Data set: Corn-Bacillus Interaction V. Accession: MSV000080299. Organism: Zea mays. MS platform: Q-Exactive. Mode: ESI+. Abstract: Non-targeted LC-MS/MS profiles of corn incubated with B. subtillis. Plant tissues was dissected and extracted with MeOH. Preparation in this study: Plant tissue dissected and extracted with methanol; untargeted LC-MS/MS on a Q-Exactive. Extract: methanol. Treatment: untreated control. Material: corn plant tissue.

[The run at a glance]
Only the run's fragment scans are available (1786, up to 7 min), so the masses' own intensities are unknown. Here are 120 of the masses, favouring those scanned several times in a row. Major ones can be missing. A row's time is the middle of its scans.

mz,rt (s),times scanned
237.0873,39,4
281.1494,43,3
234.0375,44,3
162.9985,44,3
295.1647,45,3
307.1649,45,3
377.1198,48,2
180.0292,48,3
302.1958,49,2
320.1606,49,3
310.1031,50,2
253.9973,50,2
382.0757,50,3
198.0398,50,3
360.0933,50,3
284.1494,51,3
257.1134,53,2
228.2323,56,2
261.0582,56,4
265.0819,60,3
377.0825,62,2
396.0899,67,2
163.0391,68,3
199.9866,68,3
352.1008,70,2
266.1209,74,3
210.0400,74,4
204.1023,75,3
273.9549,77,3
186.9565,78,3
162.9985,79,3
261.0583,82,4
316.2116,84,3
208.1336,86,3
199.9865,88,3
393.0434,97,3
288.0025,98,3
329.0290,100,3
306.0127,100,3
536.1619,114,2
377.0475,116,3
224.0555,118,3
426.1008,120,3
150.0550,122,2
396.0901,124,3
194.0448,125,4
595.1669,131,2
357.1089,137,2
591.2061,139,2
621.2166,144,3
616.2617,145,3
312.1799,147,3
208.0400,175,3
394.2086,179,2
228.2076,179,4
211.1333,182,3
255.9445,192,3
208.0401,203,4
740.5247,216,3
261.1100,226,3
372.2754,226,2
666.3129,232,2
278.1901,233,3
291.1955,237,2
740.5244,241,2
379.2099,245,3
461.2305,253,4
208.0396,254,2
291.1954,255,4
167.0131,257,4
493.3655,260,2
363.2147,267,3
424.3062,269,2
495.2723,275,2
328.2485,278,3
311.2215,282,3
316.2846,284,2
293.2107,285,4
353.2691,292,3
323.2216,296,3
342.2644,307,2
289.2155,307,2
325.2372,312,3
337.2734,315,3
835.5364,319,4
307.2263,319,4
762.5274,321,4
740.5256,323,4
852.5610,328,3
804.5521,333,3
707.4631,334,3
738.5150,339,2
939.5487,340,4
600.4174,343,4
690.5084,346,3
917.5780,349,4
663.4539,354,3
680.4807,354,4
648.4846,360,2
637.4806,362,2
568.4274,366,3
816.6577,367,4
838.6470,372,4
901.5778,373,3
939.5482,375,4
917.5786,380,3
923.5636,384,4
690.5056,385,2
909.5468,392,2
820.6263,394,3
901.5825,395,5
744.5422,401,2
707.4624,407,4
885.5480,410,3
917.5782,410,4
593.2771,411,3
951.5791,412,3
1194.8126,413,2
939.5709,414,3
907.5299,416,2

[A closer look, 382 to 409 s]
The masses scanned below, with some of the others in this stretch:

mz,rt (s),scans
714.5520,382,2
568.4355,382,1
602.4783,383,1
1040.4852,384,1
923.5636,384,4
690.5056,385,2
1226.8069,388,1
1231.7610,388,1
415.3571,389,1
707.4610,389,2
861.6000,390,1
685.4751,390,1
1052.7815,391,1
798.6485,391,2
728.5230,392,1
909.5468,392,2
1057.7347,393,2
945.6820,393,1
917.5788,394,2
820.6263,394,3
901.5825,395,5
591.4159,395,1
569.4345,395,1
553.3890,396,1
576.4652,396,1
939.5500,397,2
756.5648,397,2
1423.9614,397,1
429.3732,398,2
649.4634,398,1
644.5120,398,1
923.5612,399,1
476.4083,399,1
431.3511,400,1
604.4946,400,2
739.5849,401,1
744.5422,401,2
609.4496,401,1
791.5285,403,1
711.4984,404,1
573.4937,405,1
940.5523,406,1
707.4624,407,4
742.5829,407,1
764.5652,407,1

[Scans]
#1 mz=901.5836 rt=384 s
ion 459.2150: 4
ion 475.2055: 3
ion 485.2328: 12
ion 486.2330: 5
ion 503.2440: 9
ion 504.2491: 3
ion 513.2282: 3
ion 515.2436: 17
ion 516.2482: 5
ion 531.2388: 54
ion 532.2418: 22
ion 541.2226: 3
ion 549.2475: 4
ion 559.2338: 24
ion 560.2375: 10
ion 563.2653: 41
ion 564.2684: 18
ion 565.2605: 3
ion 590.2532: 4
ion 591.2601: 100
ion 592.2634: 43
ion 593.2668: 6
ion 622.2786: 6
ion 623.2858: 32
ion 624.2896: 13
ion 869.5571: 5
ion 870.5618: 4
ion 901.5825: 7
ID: Assigned ions: 591.2601 C35H35N4O5+, 531.2388 C33H31N4O3+. C56H77N4O6+; most likely C56H76N4O6 as [M+H]+. No structure assigned. Estimated probability 0.74.
Candidates for C56H76N4O6 [M+H]+, with the chance of each:
- 19% C=CC1=C(C)C2=NC1=CC1=NC(=CC3=C(C)C4=C(O)C(OC)(C(=O)OC)C(=C5NC(=C2)C(C)C5CCC(=O)OCC=C(C)CCCC(C)CCCC(C)CCCC(C)C)C4=N3)C(CC)=C1C
- 81% other

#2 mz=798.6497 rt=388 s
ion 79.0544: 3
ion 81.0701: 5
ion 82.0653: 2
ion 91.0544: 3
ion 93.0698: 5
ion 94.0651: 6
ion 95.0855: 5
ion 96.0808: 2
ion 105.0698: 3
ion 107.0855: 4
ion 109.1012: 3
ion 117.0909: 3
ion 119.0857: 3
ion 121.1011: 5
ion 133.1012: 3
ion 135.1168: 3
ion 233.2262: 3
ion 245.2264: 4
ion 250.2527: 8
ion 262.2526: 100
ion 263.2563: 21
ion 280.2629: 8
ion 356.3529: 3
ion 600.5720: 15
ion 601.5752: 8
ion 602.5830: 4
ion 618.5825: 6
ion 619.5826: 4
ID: Fragment formulas: 601.5752 C37H77O5+, 600.5720 C40H74NO2+, 262.2526 C18H32N+, 250.2527 C17H32N+. Tentatively the lipid HexCer 40:2;O3 (C46H87NO9, [M+H]+). Estimated probability 0.51.

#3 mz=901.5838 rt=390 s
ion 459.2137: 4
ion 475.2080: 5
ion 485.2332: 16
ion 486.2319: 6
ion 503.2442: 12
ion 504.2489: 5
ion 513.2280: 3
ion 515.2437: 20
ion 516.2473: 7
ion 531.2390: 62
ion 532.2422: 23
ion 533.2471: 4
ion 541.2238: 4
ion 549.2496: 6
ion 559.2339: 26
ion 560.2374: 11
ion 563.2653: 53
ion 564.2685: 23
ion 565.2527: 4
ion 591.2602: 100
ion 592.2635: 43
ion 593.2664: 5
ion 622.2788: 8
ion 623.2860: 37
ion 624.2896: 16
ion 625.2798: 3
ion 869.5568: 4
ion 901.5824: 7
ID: Assigned ions: 623.2860 C36H39N4O6+, 591.2602 C35H35N4O5+, 563.2653 C34H35N4O4+, 559.2339 C34H31N4O4+, 549.2496 C33H33N4O4+, 531.2390 C33H31N4O3+. C56H77N4O6+; most likely C56H76N4O6 as [M+H]+. No structure assigned. Estimated probability 0.74.
Candidates for C56H76N4O6 [M+H]+, with the chance of each:
- 19% C=CC1=C(C)C2=NC1=CC1=NC(=CC3=C(C)C4=C(O)C(OC)(C(=O)OC)C(=C5NC(=C2)C(C)C5CCC(=O)OCC=C(C)CCCC(C)CCCC(C)CCCC(C)C)C4=N3)C(CC)=C1C
- 81% other

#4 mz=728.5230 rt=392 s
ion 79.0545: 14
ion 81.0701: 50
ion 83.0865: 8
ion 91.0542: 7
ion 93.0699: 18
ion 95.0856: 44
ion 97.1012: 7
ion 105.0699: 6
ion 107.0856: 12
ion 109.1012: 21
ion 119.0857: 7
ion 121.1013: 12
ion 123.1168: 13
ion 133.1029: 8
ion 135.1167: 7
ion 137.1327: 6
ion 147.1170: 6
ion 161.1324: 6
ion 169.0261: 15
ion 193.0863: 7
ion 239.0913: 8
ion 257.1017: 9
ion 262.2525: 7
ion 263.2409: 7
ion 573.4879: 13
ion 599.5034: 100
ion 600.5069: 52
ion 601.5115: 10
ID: Likely CCCCCC=CCC=CCCCCCCCC(=O)OCC(COP(=O)(O)OC)OC(=O)CCCCCCCC=CCC=CCCCCC or a close isomer (C40H71O8P, [M+NH4]+). Estimated probability 0.72.

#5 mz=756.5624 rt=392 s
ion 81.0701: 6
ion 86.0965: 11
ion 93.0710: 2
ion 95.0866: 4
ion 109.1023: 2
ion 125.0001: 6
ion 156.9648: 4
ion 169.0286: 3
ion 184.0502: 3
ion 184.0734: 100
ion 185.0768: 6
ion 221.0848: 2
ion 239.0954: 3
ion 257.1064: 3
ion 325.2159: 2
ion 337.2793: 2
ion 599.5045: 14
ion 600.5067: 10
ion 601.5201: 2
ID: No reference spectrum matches. No formula scored well. By mass alone: 86.0965 C5H12N+, 81.0701 C6H9+.

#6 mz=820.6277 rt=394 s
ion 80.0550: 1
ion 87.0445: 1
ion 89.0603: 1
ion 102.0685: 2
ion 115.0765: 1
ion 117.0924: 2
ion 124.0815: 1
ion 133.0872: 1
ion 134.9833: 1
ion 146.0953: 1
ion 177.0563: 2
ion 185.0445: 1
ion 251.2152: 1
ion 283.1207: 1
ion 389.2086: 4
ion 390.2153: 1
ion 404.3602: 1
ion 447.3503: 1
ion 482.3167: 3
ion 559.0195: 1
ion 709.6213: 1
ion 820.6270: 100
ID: Comes out with scan 2, and the two masses fit one molecule, C46H87NO9, as [M+H]+ there and [M+Na]+ here. Without that clue: Ion formula probably C48H87NO7P+. A better scan would help confirm this. Estimated probability 0.74.

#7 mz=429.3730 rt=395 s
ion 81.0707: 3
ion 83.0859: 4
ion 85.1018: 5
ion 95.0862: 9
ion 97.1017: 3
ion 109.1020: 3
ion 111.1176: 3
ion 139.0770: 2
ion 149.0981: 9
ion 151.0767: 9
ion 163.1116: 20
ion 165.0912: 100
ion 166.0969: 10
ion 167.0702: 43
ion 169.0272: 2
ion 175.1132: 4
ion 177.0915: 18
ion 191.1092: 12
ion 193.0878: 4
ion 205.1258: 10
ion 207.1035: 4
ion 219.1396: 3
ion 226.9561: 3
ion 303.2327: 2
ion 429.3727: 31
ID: Composition C29H49O2+; not identified further. A better scan would help confirm this. Estimated probability 0.93.

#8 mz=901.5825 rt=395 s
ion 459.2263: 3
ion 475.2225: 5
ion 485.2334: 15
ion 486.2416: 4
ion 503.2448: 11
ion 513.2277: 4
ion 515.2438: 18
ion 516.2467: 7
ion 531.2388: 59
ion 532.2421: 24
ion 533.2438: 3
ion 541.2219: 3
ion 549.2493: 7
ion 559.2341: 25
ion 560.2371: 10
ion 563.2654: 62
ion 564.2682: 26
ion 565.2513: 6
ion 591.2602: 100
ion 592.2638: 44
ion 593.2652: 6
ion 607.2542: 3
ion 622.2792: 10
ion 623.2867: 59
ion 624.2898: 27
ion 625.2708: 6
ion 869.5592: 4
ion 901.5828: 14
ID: Assigned ions: 623.2867 C36H39N4O6+, 591.2602 C35H35N4O5+, 563.2654 C34H35N4O4+, 559.2341 C34H31N4O4+, 549.2493 C33H33N4O4+, 531.2388 C33H31N4O3+. C56H77N4O6+; most likely C56H76N4O6 as [M+H]+. No structure assigned. Estimated probability 0.74.
Candidates for C56H76N4O6 [M+H]+, with the chance of each:
- 19% C=CC1=C(C)C2=NC1=CC1=NC(=CC3=C(C)C4=C(O)C(OC)(C(=O)OC)C(=C5NC(=C2)C(C)C5CCC(=O)OCC=C(C)CCCC(C)CCCC(C)CCCC(C)C)C4=N3)C(CC)=C1C
- 81% other

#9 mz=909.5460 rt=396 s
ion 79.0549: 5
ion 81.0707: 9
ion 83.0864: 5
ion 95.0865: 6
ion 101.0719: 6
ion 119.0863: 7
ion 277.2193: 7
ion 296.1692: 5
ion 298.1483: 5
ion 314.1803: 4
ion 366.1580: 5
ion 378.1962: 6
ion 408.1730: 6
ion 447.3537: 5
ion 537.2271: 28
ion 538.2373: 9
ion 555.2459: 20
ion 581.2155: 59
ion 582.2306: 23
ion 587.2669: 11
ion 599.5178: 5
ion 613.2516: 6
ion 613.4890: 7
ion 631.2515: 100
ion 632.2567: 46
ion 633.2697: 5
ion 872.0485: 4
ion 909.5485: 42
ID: Ion formula probably C55H74N4NaO6+. Another ion of the same compound would help confirm this. Estimated probability 0.65.

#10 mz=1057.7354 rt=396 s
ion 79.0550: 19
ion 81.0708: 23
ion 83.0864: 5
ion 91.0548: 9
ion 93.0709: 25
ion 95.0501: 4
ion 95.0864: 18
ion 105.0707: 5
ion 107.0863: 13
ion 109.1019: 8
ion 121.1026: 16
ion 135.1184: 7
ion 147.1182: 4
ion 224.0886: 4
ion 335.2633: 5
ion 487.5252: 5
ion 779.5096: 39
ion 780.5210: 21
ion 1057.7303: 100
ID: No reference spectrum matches. No formula scored well. By mass alone: 107.0863 C8H11+, 95.0864 C7H11+, 93.0709 C7H9+, 81.0708 C6H9+, 79.0550 C6H7+.

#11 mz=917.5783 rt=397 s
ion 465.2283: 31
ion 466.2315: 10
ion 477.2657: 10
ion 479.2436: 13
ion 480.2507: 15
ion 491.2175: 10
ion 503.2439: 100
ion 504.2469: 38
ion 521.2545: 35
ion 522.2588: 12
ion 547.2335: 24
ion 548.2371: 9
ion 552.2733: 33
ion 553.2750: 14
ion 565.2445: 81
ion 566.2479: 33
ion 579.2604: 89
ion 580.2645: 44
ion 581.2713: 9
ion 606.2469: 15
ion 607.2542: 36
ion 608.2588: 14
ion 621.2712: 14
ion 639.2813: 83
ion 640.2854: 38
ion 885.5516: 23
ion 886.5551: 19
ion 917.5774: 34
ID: Fragment formulas: 639.2813 C36H39N4O7+, 579.2604 C34H35N4O5+, 565.2445 C33H33N4O5+. Ion formula probably C56H77N4O7+. Estimated probability 0.54.
Candidates for C56H76N4O7 [M+H]+, with the chance of each:
- 26% C=Cc1c(C)c2cc3nc(c4c5nc(cc6[nH]c(cc1[nH]2)c(C)c6CC)C(C)=C5C(=O)OC4(OC)C(=O)OC)C(CCC(=O)OCC=C(C)CCCC(C)CCCC(C)CCCC(C)C)C3C
- 4% C=Cc1c2[nH]c(c1C)C=C1N=C(C(=C(O)C(=O)OC)C3=NC(=CC4=NC(=C2)C(C)=C4CC)C(C)=C3C(=O)OC)C(CCC(=O)OCC=C(C)CCCC(C)CCCC(C)CCCC(C)C)C1C
- 70% other

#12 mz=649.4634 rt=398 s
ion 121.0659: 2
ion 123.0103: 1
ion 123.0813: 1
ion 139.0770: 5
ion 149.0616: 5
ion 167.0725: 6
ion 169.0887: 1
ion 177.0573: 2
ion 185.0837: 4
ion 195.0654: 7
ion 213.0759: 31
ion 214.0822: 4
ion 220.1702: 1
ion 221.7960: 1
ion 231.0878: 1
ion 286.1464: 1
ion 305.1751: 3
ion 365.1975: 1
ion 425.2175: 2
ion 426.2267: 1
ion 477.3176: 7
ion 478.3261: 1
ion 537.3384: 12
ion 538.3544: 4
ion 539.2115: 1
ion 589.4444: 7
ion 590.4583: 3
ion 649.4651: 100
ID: Assigned ions: 537.3384 C28H50NaO8+, 477.3176 C26H46NaO6+, 213.0759 C10H13O5+, 195.0654 C10H11O4+. C36H66NaO8+; most likely C36H66O8 as [M+Na]+. No structure assigned. Estimated probability 0.91. Class: Carboxylic acids and derivatives.

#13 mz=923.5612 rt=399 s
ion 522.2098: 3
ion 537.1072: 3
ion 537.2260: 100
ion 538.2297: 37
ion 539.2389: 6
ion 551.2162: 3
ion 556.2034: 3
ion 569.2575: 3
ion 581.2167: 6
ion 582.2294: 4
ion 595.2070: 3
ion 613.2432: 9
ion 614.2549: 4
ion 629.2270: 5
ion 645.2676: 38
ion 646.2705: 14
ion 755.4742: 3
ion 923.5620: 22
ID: This mass peaks at the same time as that of scan 1, and the two masses fit one molecule, C56H76N4O6, as [M+H]+ there and [M+Na]+ here. The ion is then C56H76N4NaO6+.

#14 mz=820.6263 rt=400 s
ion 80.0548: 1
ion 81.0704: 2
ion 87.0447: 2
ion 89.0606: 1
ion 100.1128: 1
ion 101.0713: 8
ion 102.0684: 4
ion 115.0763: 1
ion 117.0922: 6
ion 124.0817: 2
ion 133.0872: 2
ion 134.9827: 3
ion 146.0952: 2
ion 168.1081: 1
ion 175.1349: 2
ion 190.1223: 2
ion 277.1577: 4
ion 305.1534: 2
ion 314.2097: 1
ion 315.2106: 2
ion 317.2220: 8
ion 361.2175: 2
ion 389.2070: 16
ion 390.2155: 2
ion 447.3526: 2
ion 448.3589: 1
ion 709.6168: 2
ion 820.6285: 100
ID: Appears at about the same time as scan 2, and together they fit one molecule, C46H87NO9, as [M+H]+ there and [M+Na]+ here. Without that clue: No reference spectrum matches. No formula scored well. By mass alone: 115.0763 C6H11O2+, 101.0713 C4H9N2O+, 100.1128 C6H14N+, 87.0447 C4H7O2+, 81.0704 C6H9+.

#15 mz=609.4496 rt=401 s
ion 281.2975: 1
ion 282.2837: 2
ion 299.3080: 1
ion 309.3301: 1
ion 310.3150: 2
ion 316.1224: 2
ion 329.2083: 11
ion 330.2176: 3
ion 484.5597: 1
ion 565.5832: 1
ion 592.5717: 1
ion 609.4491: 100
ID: Composition C37H62NaO5+; not identified further. Another ion of the same compound would help confirm this. Estimated probability 0.92.

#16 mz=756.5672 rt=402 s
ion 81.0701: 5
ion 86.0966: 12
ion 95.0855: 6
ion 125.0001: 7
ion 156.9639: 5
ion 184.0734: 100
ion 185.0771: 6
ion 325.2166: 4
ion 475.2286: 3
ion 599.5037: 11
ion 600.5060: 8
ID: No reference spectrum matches. No formula scored well. By mass alone: 95.0855 C7H11+, 86.0966 C5H12N+.

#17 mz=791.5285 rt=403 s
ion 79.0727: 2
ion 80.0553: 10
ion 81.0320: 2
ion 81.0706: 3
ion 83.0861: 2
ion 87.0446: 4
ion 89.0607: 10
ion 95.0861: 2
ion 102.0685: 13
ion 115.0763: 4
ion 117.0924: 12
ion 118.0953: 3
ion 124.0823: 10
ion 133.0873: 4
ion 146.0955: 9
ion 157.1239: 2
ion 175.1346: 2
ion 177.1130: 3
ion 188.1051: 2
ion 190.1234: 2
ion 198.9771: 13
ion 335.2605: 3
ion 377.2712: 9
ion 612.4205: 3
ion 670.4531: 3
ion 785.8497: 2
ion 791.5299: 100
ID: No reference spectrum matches. No formula scored well. By mass alone: 115.0763 C6H11O2+, 95.0861 C7H11+, 89.0607 C4H9O2+, 87.0446 C4H7O2+, 81.0706 C6H9+. Commonly read as 89.0607 (polyethylene glycol unit), though other structures fit.

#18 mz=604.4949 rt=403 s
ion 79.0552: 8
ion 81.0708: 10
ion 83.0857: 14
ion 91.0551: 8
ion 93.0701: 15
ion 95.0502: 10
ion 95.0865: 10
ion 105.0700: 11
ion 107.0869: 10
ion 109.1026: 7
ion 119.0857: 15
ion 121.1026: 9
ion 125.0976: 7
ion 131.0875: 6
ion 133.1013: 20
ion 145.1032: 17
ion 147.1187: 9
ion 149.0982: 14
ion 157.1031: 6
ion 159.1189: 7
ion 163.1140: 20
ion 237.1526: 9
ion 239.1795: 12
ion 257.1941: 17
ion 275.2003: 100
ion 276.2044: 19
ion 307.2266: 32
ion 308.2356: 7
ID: C37H66NO5+; most likely C37H62O5 as [M+NH4]+. No structure assigned. A better scan would help confirm this. Estimated probability 0.71.

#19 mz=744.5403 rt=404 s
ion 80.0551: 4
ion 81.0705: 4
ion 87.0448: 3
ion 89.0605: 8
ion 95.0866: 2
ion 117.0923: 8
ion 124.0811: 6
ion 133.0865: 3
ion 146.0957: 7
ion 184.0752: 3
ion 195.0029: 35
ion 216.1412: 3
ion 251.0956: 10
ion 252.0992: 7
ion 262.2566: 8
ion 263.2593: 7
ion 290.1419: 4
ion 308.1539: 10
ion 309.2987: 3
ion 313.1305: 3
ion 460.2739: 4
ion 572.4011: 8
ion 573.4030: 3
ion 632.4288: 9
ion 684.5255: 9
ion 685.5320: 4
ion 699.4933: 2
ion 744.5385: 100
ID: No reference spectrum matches. No formula scored well. By mass alone: 146.0957 C10H12N+, 133.0865 C6H13O3+, 89.0605 C4H9O2+, 87.0448 C4H7O2+, 81.0705 C6H9+. Commonly read as 89.0605 (polyethylene glycol unit), though other structures fit.

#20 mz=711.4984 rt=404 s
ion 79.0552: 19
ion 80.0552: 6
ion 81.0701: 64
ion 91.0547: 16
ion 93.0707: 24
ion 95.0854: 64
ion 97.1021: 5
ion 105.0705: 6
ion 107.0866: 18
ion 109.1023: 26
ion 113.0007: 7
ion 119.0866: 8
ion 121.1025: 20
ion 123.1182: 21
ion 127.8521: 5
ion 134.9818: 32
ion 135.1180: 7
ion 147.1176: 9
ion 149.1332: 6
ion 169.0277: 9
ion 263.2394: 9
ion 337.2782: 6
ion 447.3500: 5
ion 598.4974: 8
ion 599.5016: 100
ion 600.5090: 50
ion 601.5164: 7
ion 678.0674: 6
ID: Assigned product ions: 599.5016 C39H67O4+, 107.0866 C8H11+, 95.0854 C7H11+, 93.0707 C7H9+, 81.0701 C6H9+, 79.0552 C6H7+. [M+H]+ of C40H71O8P; a weak lead is CCCCCC=CCC=CCCCCCCCC(=O)OCC(COP(=O)(O)OC)OC(=O)CCCCCCCC=CCC=CCCCCC or something close to it. Estimated probability 0.55.

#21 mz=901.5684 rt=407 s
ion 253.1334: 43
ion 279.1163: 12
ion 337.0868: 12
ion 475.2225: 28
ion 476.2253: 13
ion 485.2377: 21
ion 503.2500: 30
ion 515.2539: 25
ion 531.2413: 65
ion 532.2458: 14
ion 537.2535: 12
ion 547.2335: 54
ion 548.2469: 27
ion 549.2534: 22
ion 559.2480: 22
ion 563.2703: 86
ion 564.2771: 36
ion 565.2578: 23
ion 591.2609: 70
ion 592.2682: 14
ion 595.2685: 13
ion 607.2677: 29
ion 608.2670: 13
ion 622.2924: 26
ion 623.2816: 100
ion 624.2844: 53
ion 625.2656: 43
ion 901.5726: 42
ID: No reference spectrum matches. No formula scored well.

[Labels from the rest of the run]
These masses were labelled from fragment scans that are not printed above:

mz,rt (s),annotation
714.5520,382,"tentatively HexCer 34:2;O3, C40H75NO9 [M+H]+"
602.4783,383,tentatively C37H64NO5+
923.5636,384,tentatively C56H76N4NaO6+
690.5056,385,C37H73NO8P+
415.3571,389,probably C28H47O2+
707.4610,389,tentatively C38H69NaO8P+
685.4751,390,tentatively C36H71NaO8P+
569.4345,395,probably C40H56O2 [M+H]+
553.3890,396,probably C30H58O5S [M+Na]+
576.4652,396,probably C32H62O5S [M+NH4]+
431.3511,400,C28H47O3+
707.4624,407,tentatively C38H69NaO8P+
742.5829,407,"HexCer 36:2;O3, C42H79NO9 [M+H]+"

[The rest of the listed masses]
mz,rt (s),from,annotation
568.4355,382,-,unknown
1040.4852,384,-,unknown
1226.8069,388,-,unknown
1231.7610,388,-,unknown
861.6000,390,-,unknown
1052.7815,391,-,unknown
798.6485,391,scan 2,"tentatively HexCer 40:2;O3, C46H87NO9 [M+H]+"
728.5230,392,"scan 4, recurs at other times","likely CCCCCC=CCC=CCCCCCCCC(=O)OCC(COP(=O)(O)OC)OC(=O)CCCCCCCC=CCC=CCCCCC or an isomer, C40H71O8P [M+NH4]+ (perhaps background, or a peak's tail)"
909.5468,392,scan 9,tentatively C55H74N4NaO6+
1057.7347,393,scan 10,unknown
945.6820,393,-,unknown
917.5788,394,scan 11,tentatively C56H77N4O7+
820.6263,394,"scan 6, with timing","tentatively C48H87NO7P+, though it may just be [M+Na]+ of the molecule that gives 798.6485 (tentatively HexCer 40:2;O3)"
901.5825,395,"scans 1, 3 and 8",probably C56H76N4O6 [M+H]+
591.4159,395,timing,probably [M+Na]+ of the molecule that gives 569.4345 (C40H56O2)
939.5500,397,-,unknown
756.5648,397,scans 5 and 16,unknown
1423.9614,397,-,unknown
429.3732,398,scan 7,probably C29H49O2+
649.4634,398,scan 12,probably C36H66O8 [M+Na]+
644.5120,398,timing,probably [M+NH4]+ of the molecule that gives 649.4634 (C36H66O8)
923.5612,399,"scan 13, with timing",probably [M+Na]+ of the molecule that gives 901.5825 (C56H76N4O6)
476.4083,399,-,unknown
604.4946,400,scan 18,probably C37H62O5 [M+NH4]+
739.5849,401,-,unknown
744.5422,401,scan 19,unknown
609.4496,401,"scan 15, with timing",probably [M+Na]+ of the molecule that gives 604.4946 (C37H62O5)
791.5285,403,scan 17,unknown
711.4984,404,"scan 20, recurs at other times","tentatively CCCCCC=CCC=CCCCCCCCC(=O)OCC(COP(=O)(O)OC)OC(=O)CCCCCCCC=CCC=CCCCCC or an isomer, C40H71O8P [M+H]+ (perhaps background, or a peak's tail)"
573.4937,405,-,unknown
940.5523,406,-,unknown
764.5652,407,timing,probably [M+Na]+ of the molecule that gives 742.5829 (HexCer 36:2;O3)

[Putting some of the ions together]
- At 395 s, 2 masses probably come from one molecule, C56H76N4O6: 901.5825 [M+H]+ and 923.5612 [M+Na]+.
- At 395 s, 2 masses probably come from one molecule, C40H56O2: 569.4345 [M+H]+ and 591.4159 [M+Na]+.
- At 398 s, 2 masses probably come from one molecule, C36H66O8: 649.4634 [M+Na]+ and 644.5120 [M+NH4]+.
- At 400 s, 2 masses probably come from one molecule, C37H62O5: 604.4946 [M+NH4]+ and 609.4496 [M+Na]+.
- At 407 s, 2 masses probably come from one molecule, HexCer 36:2;O3 (C42H79NO9): 742.5829 [M+H]+ and 764.5652 [M+Na]+.